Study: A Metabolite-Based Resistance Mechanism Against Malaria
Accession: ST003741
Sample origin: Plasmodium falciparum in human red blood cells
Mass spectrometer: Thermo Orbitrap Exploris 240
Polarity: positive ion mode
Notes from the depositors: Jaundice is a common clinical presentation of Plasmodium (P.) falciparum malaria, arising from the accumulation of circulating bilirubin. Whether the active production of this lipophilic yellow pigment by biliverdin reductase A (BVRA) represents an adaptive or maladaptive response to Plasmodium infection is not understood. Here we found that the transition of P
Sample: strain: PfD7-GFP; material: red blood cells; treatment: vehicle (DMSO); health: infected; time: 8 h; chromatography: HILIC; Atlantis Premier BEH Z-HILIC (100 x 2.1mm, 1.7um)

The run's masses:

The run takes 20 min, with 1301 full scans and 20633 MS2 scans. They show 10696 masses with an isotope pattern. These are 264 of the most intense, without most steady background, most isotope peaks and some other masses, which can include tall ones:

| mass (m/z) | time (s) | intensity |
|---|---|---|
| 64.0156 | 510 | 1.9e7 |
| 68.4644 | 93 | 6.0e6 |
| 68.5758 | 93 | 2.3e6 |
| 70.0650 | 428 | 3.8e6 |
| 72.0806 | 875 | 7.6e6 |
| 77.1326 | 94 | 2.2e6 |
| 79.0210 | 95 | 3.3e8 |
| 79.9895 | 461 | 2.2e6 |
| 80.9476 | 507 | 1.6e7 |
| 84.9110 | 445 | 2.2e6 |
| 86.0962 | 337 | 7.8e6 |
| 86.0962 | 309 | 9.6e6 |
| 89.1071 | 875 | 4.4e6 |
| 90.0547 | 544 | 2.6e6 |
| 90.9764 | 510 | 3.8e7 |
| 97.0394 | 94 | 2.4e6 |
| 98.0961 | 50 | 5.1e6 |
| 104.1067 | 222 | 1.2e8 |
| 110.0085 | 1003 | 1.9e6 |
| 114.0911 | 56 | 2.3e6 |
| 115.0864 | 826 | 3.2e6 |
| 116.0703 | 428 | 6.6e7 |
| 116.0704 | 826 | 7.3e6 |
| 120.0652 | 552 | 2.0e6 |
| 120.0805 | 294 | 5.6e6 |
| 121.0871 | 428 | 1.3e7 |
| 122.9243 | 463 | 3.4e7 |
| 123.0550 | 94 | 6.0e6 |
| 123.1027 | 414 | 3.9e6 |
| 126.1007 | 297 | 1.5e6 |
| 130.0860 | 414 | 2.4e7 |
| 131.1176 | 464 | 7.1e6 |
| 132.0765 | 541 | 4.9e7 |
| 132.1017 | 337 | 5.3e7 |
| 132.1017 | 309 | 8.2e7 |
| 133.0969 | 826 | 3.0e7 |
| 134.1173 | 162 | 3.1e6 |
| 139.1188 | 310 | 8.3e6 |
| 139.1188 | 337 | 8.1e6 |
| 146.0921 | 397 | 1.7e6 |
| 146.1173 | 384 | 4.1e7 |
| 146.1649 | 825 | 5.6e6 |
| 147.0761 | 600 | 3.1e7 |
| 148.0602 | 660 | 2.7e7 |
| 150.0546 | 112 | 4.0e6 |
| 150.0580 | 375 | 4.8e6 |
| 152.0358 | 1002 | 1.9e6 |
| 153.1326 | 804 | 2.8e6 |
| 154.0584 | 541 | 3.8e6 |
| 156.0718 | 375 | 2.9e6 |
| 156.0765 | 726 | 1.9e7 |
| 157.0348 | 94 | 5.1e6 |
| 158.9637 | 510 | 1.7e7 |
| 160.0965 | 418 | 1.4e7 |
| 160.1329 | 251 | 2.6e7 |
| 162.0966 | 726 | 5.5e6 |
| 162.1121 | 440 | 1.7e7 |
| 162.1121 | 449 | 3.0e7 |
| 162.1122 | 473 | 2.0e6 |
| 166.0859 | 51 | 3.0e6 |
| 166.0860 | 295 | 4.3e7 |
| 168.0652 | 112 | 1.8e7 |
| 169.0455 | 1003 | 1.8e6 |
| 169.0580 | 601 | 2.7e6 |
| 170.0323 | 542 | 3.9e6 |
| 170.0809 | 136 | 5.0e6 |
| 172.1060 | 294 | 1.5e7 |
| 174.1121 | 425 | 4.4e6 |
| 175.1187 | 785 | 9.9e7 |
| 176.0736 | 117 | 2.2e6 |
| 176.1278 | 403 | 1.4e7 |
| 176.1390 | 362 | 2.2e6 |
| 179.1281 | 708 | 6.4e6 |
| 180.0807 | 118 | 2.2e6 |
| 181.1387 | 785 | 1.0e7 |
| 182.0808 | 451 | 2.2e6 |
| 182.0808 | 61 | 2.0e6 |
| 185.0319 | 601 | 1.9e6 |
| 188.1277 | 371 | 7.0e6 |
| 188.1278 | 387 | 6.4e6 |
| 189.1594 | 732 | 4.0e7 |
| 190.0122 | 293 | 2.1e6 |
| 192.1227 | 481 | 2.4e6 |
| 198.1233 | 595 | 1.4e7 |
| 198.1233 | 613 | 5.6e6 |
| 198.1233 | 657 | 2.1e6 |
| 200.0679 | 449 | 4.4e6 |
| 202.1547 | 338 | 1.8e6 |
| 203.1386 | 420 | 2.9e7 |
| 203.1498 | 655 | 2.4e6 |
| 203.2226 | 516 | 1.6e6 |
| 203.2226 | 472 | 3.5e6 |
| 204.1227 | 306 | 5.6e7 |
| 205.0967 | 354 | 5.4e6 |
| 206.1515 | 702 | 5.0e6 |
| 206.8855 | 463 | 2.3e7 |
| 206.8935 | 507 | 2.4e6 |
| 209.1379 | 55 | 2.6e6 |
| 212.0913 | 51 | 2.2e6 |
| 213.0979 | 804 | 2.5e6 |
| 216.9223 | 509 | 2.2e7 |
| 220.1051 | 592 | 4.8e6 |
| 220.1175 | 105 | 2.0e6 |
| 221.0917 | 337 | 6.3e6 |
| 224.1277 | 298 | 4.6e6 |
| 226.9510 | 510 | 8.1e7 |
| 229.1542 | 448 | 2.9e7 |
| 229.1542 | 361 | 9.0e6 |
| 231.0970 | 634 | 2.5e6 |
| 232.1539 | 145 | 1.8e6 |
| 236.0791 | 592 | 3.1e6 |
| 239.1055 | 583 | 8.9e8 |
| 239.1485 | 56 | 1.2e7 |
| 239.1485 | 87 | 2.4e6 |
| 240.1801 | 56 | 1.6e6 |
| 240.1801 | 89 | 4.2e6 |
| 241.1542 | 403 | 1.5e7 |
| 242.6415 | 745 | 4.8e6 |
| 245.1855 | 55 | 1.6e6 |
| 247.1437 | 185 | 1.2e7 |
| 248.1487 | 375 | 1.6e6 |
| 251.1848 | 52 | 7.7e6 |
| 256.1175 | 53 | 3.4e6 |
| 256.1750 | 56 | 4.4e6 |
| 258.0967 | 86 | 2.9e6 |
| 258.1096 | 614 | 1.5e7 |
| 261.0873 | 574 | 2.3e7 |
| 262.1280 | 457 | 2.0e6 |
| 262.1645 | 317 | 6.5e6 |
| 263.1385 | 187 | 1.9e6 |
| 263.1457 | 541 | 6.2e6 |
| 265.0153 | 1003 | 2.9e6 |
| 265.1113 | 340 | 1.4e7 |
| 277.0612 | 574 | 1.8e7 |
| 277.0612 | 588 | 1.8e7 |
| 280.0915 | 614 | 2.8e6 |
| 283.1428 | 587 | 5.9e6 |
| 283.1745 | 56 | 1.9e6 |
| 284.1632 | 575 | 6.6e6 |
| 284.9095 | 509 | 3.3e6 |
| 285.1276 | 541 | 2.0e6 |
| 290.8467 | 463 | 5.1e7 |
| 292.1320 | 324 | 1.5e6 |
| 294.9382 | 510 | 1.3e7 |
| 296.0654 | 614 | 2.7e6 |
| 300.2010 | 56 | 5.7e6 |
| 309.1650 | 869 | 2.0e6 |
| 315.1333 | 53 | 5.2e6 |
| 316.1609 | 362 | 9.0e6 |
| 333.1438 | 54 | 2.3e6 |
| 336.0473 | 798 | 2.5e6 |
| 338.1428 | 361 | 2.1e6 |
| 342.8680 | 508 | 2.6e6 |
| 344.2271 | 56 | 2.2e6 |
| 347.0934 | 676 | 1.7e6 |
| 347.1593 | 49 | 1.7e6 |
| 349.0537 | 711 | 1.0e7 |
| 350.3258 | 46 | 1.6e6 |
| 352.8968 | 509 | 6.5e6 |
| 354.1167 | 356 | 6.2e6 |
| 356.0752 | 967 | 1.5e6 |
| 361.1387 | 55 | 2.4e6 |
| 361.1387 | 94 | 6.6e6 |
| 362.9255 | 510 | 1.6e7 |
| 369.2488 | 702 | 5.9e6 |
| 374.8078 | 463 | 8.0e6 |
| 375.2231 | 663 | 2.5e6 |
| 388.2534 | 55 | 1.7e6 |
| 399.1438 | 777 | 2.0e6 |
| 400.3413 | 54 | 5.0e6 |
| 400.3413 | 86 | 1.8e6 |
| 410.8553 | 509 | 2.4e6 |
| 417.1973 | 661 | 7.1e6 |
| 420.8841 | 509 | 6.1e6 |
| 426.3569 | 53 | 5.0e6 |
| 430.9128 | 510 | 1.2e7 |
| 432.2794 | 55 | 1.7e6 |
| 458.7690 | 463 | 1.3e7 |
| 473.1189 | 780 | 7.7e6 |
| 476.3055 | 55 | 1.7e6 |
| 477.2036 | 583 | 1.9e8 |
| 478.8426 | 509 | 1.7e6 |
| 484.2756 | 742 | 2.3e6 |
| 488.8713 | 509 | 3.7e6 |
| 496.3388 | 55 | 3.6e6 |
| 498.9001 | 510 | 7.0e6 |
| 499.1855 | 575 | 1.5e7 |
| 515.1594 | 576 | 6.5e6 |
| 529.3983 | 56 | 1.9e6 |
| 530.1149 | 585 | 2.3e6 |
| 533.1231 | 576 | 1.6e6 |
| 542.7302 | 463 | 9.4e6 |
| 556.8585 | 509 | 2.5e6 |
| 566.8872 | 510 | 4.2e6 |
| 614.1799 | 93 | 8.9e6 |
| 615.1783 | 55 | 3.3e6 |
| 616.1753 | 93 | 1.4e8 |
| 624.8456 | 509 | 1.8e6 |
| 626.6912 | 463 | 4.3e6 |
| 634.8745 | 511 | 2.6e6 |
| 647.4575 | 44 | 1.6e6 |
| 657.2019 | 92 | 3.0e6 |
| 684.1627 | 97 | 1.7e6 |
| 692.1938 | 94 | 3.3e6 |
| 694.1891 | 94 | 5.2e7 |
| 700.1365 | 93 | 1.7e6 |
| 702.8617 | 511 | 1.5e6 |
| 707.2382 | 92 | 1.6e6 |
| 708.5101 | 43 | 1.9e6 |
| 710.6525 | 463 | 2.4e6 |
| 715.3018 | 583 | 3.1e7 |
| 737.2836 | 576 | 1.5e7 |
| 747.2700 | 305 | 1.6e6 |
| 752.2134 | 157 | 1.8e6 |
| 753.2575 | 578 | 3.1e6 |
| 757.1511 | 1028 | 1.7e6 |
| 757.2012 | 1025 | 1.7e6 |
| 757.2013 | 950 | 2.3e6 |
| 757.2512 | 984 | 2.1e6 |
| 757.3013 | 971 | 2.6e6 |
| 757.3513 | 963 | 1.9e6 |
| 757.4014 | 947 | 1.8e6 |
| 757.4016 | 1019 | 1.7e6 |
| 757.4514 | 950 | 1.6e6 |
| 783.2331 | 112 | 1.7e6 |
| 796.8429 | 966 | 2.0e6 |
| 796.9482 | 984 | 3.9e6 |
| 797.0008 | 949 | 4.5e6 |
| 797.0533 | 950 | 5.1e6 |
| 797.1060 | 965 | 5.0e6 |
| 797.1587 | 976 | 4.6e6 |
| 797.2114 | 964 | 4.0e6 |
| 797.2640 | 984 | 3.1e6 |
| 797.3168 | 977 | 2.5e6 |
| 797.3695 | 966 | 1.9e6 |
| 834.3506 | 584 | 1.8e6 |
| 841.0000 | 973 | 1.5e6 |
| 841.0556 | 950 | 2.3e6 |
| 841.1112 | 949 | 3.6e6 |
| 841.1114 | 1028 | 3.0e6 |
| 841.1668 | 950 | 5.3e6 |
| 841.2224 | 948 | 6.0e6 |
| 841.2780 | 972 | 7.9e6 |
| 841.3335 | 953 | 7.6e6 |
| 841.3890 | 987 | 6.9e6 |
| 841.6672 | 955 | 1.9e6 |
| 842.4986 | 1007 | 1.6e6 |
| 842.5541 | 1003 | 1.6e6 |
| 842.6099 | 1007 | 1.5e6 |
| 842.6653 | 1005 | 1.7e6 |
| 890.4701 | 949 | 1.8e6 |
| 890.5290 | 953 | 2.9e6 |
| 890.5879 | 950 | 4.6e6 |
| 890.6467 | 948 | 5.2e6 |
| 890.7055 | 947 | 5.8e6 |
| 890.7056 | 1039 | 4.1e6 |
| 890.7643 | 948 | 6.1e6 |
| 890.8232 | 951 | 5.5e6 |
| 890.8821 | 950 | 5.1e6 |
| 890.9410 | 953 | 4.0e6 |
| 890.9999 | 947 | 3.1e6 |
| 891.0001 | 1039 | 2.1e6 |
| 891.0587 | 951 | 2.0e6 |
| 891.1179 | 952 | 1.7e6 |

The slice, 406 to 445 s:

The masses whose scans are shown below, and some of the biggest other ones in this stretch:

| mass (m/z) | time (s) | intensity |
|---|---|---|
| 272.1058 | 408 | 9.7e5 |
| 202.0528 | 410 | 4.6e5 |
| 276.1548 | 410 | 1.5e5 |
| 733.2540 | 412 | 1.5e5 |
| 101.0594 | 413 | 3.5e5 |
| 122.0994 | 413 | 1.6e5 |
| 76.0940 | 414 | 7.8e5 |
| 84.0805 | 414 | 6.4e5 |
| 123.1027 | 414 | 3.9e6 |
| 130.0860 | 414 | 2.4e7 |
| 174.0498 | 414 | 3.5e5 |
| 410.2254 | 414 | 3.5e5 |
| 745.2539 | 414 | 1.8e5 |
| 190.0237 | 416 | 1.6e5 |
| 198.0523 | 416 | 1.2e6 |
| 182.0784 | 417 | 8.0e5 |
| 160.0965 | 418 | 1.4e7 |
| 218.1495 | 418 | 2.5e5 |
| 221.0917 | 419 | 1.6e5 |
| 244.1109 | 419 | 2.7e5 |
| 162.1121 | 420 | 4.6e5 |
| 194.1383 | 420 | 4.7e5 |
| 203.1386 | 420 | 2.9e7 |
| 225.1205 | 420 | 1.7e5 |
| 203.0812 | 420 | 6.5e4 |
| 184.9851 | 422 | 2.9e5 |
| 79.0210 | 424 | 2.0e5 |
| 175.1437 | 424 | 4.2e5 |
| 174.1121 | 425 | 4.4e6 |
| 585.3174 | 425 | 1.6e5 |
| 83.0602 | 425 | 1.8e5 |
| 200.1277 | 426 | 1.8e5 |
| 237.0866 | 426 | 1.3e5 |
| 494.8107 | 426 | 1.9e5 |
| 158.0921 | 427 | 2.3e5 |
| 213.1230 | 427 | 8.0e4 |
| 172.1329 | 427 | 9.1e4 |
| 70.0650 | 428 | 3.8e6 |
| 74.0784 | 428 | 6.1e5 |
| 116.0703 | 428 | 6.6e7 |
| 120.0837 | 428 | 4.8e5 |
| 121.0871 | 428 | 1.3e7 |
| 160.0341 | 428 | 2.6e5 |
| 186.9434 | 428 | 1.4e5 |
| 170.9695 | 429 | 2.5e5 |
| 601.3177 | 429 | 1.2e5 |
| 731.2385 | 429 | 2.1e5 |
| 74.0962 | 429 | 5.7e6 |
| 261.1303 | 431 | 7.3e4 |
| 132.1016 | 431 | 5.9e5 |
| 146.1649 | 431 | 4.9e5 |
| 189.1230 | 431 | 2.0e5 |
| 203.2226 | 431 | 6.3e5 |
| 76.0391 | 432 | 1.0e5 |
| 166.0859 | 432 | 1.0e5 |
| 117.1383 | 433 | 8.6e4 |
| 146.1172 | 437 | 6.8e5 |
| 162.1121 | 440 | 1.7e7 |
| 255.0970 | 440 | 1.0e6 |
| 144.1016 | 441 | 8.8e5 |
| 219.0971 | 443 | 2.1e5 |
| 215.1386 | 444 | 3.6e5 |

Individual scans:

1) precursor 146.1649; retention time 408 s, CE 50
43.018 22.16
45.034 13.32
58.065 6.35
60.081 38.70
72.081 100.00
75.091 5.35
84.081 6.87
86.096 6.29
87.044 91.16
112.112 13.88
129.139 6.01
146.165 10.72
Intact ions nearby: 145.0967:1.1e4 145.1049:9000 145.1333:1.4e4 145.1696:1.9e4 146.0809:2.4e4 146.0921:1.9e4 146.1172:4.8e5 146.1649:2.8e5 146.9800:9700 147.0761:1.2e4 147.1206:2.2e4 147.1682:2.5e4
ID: [M+H]+ of C7H19N3, probably spermidine, NCCCCNCCCN. The spectrum may be mixed.

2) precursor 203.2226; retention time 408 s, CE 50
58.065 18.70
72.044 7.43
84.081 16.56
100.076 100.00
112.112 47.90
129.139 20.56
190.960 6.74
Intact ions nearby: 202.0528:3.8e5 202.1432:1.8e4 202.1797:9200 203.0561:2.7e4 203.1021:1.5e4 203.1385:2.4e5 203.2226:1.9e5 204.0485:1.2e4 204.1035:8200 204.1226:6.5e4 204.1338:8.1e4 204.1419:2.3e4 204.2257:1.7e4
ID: Composition C10H27N4+; not identified further. A better scan would help confirm this. The spectrum may be mixed.

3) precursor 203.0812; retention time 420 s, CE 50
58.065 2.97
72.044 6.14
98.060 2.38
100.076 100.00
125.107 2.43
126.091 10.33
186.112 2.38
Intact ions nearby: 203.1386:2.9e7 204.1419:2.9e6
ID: Composition C11H11N2O2+; not identified further. This ion alone may not settle the call. The spectrum may be mixed.

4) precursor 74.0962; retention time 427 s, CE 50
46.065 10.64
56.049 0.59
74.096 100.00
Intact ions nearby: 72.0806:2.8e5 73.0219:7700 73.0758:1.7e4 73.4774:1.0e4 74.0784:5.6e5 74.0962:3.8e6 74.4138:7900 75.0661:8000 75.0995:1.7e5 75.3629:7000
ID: Mass differences fit C2H4 to 46.065. Composition C4H12N+; not identified further. Likely class: Organonitrogen compounds.

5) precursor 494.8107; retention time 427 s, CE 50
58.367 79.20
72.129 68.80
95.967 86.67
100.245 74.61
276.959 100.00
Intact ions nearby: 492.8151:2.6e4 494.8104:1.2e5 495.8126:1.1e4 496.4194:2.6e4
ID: Reads as inorganic or metal-containing ion. A better scan would help confirm this.

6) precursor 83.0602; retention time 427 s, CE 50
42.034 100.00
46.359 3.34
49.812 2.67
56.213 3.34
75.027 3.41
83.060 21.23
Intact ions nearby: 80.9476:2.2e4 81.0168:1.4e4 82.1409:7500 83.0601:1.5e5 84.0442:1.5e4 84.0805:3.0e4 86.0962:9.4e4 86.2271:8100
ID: Composition C4H7N2+; not identified further. A better scan would help confirm this.

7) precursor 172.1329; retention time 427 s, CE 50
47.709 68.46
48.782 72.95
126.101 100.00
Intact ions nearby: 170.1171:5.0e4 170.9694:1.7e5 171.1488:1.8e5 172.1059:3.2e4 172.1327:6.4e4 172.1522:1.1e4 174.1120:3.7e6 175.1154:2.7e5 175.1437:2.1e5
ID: Composition C9H18NO2+; not identified further. A better scan would help confirm this. Some main peaks are unassigned, so the spectrum may be mixed.

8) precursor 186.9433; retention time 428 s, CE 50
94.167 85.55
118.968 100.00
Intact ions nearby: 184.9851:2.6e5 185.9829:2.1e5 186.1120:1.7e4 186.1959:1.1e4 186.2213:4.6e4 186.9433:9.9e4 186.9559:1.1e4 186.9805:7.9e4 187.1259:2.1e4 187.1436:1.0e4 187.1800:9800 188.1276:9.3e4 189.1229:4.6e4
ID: Reads as inorganic or metal-containing ion. A better scan would help confirm this. The spectrum may be mixed.

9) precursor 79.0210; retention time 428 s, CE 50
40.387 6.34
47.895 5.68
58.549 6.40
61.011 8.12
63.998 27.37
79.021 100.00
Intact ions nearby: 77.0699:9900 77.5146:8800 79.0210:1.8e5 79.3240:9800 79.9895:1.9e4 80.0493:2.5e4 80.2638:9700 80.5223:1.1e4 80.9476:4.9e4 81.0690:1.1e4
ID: Mass differences fit H2O to 61.011. C2H6OS, seen as [M+H]+; assigned to Dimethyl sulfoxide, C[S+](C)[O-].
Candidates for C2H6OS [M+H]+, with the chance of each: Dimethyl sulfoxide, C[S+](C)[O-] (0.90) | something else (0.10)

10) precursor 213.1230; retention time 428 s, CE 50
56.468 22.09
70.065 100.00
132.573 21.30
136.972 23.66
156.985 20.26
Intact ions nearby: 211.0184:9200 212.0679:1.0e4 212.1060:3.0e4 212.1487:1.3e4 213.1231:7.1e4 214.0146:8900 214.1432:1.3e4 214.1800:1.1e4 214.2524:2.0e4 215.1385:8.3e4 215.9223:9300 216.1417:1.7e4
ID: Ion C10H17N2O3+, likely [M+H]+ of C10H16N2O3; structure open. Likely class: Carboxylic acids and derivatives.

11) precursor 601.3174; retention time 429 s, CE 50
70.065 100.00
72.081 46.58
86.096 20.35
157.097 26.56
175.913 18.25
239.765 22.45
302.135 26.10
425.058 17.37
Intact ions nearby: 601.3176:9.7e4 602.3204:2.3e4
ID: Ion C26H45N6O10+, likely [M+H]+ of C26H44N6O10; structure open. A better scan would help confirm this.

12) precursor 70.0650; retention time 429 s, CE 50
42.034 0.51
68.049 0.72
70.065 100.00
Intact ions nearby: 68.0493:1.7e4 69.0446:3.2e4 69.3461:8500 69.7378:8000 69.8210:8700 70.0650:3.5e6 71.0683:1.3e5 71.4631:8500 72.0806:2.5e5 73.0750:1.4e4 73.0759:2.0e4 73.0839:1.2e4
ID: Mass differences fit C2H4 to 42.034. Ion C4H8N+, likely [M+H]+ of C4H7N; structure open.

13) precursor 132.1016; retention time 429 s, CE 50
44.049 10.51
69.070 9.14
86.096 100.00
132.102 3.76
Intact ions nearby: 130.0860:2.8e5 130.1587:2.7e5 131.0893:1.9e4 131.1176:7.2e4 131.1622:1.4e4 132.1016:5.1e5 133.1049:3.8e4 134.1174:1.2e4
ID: Mass differences fit CH2O2 to 86.096. [M+H]+ of C6H13NO2; probably Leucine, CC(C)CC(N)C(=O)O or a near isomer. Likely class: Carboxylic acids and derivatives.

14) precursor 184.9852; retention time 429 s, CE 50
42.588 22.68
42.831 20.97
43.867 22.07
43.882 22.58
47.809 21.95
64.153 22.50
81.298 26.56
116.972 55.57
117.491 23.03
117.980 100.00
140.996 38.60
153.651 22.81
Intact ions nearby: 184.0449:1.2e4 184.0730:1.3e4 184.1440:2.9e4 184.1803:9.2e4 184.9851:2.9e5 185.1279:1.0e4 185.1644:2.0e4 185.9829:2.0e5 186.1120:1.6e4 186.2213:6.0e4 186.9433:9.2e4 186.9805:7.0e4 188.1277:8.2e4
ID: Reads as inorganic or metal-containing ion. A better scan would help confirm this.

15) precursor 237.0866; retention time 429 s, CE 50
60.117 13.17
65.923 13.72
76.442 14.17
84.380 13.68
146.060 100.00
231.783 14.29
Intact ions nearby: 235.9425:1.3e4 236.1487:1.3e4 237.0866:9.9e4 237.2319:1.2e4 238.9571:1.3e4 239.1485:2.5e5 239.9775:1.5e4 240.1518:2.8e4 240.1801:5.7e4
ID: Composition C11H13N2O4+; not identified further.
Candidates for C11H12N2O4 [M+H]+, with the chance of each: Formylkynurenine, NC(CC(=O)c1ccccc1NC=O)C(=O)O (0.23) | something else (0.77)

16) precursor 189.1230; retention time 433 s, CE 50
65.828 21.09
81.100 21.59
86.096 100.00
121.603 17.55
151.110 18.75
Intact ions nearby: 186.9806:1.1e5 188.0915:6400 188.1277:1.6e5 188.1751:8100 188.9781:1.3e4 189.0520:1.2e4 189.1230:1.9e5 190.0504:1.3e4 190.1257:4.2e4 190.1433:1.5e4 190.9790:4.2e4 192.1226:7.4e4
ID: Ion C8H17N2O3+, likely [M+H]+ of C8H16N2O3; structure open. Likely class: Carboxylic acids and derivatives.
Candidates for C8H16N2O3 [M+H]+, with the chance of each: CCCNC(C)C(=O)NCC(=O)O (in silico) (0.07) | Gly-Leu, CC(C)CC(NC(=O)CN)C(=O)O (0.04) | something else (0.89)

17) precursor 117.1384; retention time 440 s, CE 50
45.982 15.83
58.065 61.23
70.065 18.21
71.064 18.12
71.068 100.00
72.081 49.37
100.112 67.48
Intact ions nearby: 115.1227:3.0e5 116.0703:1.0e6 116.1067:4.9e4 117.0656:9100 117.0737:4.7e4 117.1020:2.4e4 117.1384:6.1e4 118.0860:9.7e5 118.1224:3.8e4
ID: Mass differences fit NH3 to 100.112, C2H7N to 72.081, C3H9N to 58.065. Ion C6H17N2+, likely [M+H]+ of C6H16N2; structure open. Likely class: Organonitrogen compounds. The spectrum may be mixed.

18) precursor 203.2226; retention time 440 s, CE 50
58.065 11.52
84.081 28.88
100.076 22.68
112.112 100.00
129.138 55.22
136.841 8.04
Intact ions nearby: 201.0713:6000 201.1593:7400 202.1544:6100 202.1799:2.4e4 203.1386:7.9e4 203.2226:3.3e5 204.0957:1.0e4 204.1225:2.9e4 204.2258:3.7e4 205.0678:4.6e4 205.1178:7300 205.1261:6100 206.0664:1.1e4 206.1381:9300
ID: C10H26N4, seen as [M+H]+; assigned to Spermine, NCCCNCCCCNCCCN.

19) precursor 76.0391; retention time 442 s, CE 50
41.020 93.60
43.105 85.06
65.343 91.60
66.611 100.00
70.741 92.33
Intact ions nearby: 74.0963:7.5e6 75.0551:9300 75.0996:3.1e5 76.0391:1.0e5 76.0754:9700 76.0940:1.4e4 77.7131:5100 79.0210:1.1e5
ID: Best ion formula, uncertain: C2H6NO2+. A better scan would help confirm this. Some main peaks are unassigned, so the spectrum may be mixed.

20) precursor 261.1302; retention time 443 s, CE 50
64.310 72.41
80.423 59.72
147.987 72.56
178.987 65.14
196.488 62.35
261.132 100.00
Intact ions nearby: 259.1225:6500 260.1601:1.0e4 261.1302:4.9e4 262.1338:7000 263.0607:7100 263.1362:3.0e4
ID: Best ion formula, uncertain: C10H22NaO6+. This ion alone may not settle the call. Some main peaks are unassigned, so the spectrum may be mixed.

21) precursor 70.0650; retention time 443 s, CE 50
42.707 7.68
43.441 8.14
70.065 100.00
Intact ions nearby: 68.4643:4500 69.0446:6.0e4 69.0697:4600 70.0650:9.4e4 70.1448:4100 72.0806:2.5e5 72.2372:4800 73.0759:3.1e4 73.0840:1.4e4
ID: Composition C4H8N+; not identified further. A better scan would help confirm this.

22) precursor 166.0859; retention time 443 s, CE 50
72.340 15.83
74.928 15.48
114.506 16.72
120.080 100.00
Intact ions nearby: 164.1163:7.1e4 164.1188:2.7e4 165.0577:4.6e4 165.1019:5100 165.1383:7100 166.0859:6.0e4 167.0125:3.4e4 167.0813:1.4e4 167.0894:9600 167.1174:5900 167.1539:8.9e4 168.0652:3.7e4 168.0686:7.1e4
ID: Mass differences fit CH2O2 to 120.080. Ion C9H12NO2+, likely [M+H]+ of C9H11NO2; structure open. A better scan would help confirm this.
Candidates for C9H11NO2 [M+H]+, with the chance of each: Phenylalanine, NC(Cc1ccccc1)C(=O)O (0.13) | something else (0.87)

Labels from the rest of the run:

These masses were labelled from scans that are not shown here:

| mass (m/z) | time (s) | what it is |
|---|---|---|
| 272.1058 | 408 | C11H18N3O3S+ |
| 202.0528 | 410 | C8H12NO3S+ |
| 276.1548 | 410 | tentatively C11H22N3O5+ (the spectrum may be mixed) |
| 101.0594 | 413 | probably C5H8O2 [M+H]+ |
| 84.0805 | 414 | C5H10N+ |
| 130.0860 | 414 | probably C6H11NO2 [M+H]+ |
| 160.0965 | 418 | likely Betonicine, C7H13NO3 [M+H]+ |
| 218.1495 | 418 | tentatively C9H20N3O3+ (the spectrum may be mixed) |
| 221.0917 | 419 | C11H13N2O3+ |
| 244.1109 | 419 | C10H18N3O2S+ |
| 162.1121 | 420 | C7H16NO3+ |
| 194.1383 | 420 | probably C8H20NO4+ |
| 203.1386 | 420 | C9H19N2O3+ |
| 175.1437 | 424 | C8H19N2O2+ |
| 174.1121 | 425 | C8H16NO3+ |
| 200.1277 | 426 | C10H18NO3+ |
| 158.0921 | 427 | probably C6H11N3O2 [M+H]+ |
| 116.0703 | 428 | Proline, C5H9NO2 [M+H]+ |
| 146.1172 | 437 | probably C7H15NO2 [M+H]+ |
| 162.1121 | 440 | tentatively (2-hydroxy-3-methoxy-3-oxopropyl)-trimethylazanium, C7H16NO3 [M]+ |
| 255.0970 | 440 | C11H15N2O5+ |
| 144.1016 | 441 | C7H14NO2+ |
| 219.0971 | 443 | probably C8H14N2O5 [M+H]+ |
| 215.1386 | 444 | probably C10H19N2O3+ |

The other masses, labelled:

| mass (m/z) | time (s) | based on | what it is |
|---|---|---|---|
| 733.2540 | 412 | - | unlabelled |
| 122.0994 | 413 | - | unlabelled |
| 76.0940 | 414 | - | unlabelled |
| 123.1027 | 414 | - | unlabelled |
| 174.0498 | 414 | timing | probably [M+2Na-H]+ of the molecule that gives 130.0860 (C6H11NO2) |
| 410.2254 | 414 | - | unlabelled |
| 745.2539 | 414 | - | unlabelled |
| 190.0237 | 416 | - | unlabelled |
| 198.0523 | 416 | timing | probably [M+K]+ of the molecule that gives 160.0965 (likely Betonicine) |
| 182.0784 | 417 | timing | probably [M+Na]+ of the molecule that gives 160.0965 (likely Betonicine) |
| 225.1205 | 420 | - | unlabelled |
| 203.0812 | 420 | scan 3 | probably C11H11N2O2+ (the spectrum may be mixed) |
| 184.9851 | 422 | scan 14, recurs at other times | probably an inorganic or metal-containing ion (perhaps background, or a peak's tail) |
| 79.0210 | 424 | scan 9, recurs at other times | Dimethyl sulfoxide, C2H6OS [M+H]+, usually a lab contaminant (perhaps background, or a peak's tail) |
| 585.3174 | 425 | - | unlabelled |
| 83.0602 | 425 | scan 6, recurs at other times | probably C4H7N2+ (perhaps background, or a peak's tail) |
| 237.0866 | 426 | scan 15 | C11H13N2O4+ |
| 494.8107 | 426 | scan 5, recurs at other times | probably an inorganic or metal-containing ion (perhaps background, or a peak's tail) |
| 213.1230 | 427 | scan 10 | probably C10H16N2O3 [M+H]+ |
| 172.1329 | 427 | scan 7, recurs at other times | probably C9H18NO2+ (the spectrum may be mixed) (perhaps background, or a peak's tail) |
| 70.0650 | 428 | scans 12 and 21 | probably C4H7N [M+H]+ |
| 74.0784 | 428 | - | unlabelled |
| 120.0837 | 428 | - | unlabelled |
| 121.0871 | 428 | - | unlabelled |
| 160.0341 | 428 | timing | probably [M+2Na-H]+ of the molecule that gives 116.0703 (Proline) |
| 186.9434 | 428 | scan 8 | probably an inorganic or metal-containing ion |
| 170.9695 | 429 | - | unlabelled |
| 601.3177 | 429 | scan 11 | probably C26H44N6O10 [M+H]+ |
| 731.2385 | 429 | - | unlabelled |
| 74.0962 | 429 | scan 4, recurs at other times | C4H12N+ (perhaps background, or a peak's tail) |
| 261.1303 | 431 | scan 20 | tentatively C10H22NaO6+ (the spectrum may be mixed) |
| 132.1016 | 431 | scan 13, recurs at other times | likely Leucine or an isomer, C6H13NO2 [M+H]+ (perhaps background, or a peak's tail) |
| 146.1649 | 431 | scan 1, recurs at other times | likely spermidine, C7H19N3 [M+H]+ (the spectrum may be mixed) (perhaps background, or a peak's tail) |
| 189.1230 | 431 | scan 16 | probably C8H16N2O3 [M+H]+ |
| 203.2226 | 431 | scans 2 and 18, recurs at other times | likely Spermine, C10H26N4 [M+H]+ (perhaps background, or a peak's tail) |
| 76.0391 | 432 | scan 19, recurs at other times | tentatively C2H6NO2+ (the spectrum may be mixed) (perhaps background, or a peak's tail) |
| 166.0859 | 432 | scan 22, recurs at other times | probably C9H11NO2 [M+H]+ (perhaps background, or a peak's tail) |
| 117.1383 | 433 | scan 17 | probably C6H16N2 [M+H]+ (the spectrum may be mixed) |

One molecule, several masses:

- At 414 s, 2 masses probably come from one molecule, C6H11NO2: 130.0860 [M+H]+ and 174.0498 [M+2Na-H]+.
- At 418 s, 3 masses probably come from one molecule, likely Betonicine (C7H13NO3): 160.0965 [M+H]+, 182.0784 [M+Na]+ and 198.0523 [M+K]+.
- At 428 s, 2 masses probably come from one molecule, Proline (C5H9NO2): 116.0703 [M+H]+ and 160.0341 [M+2Na-H]+.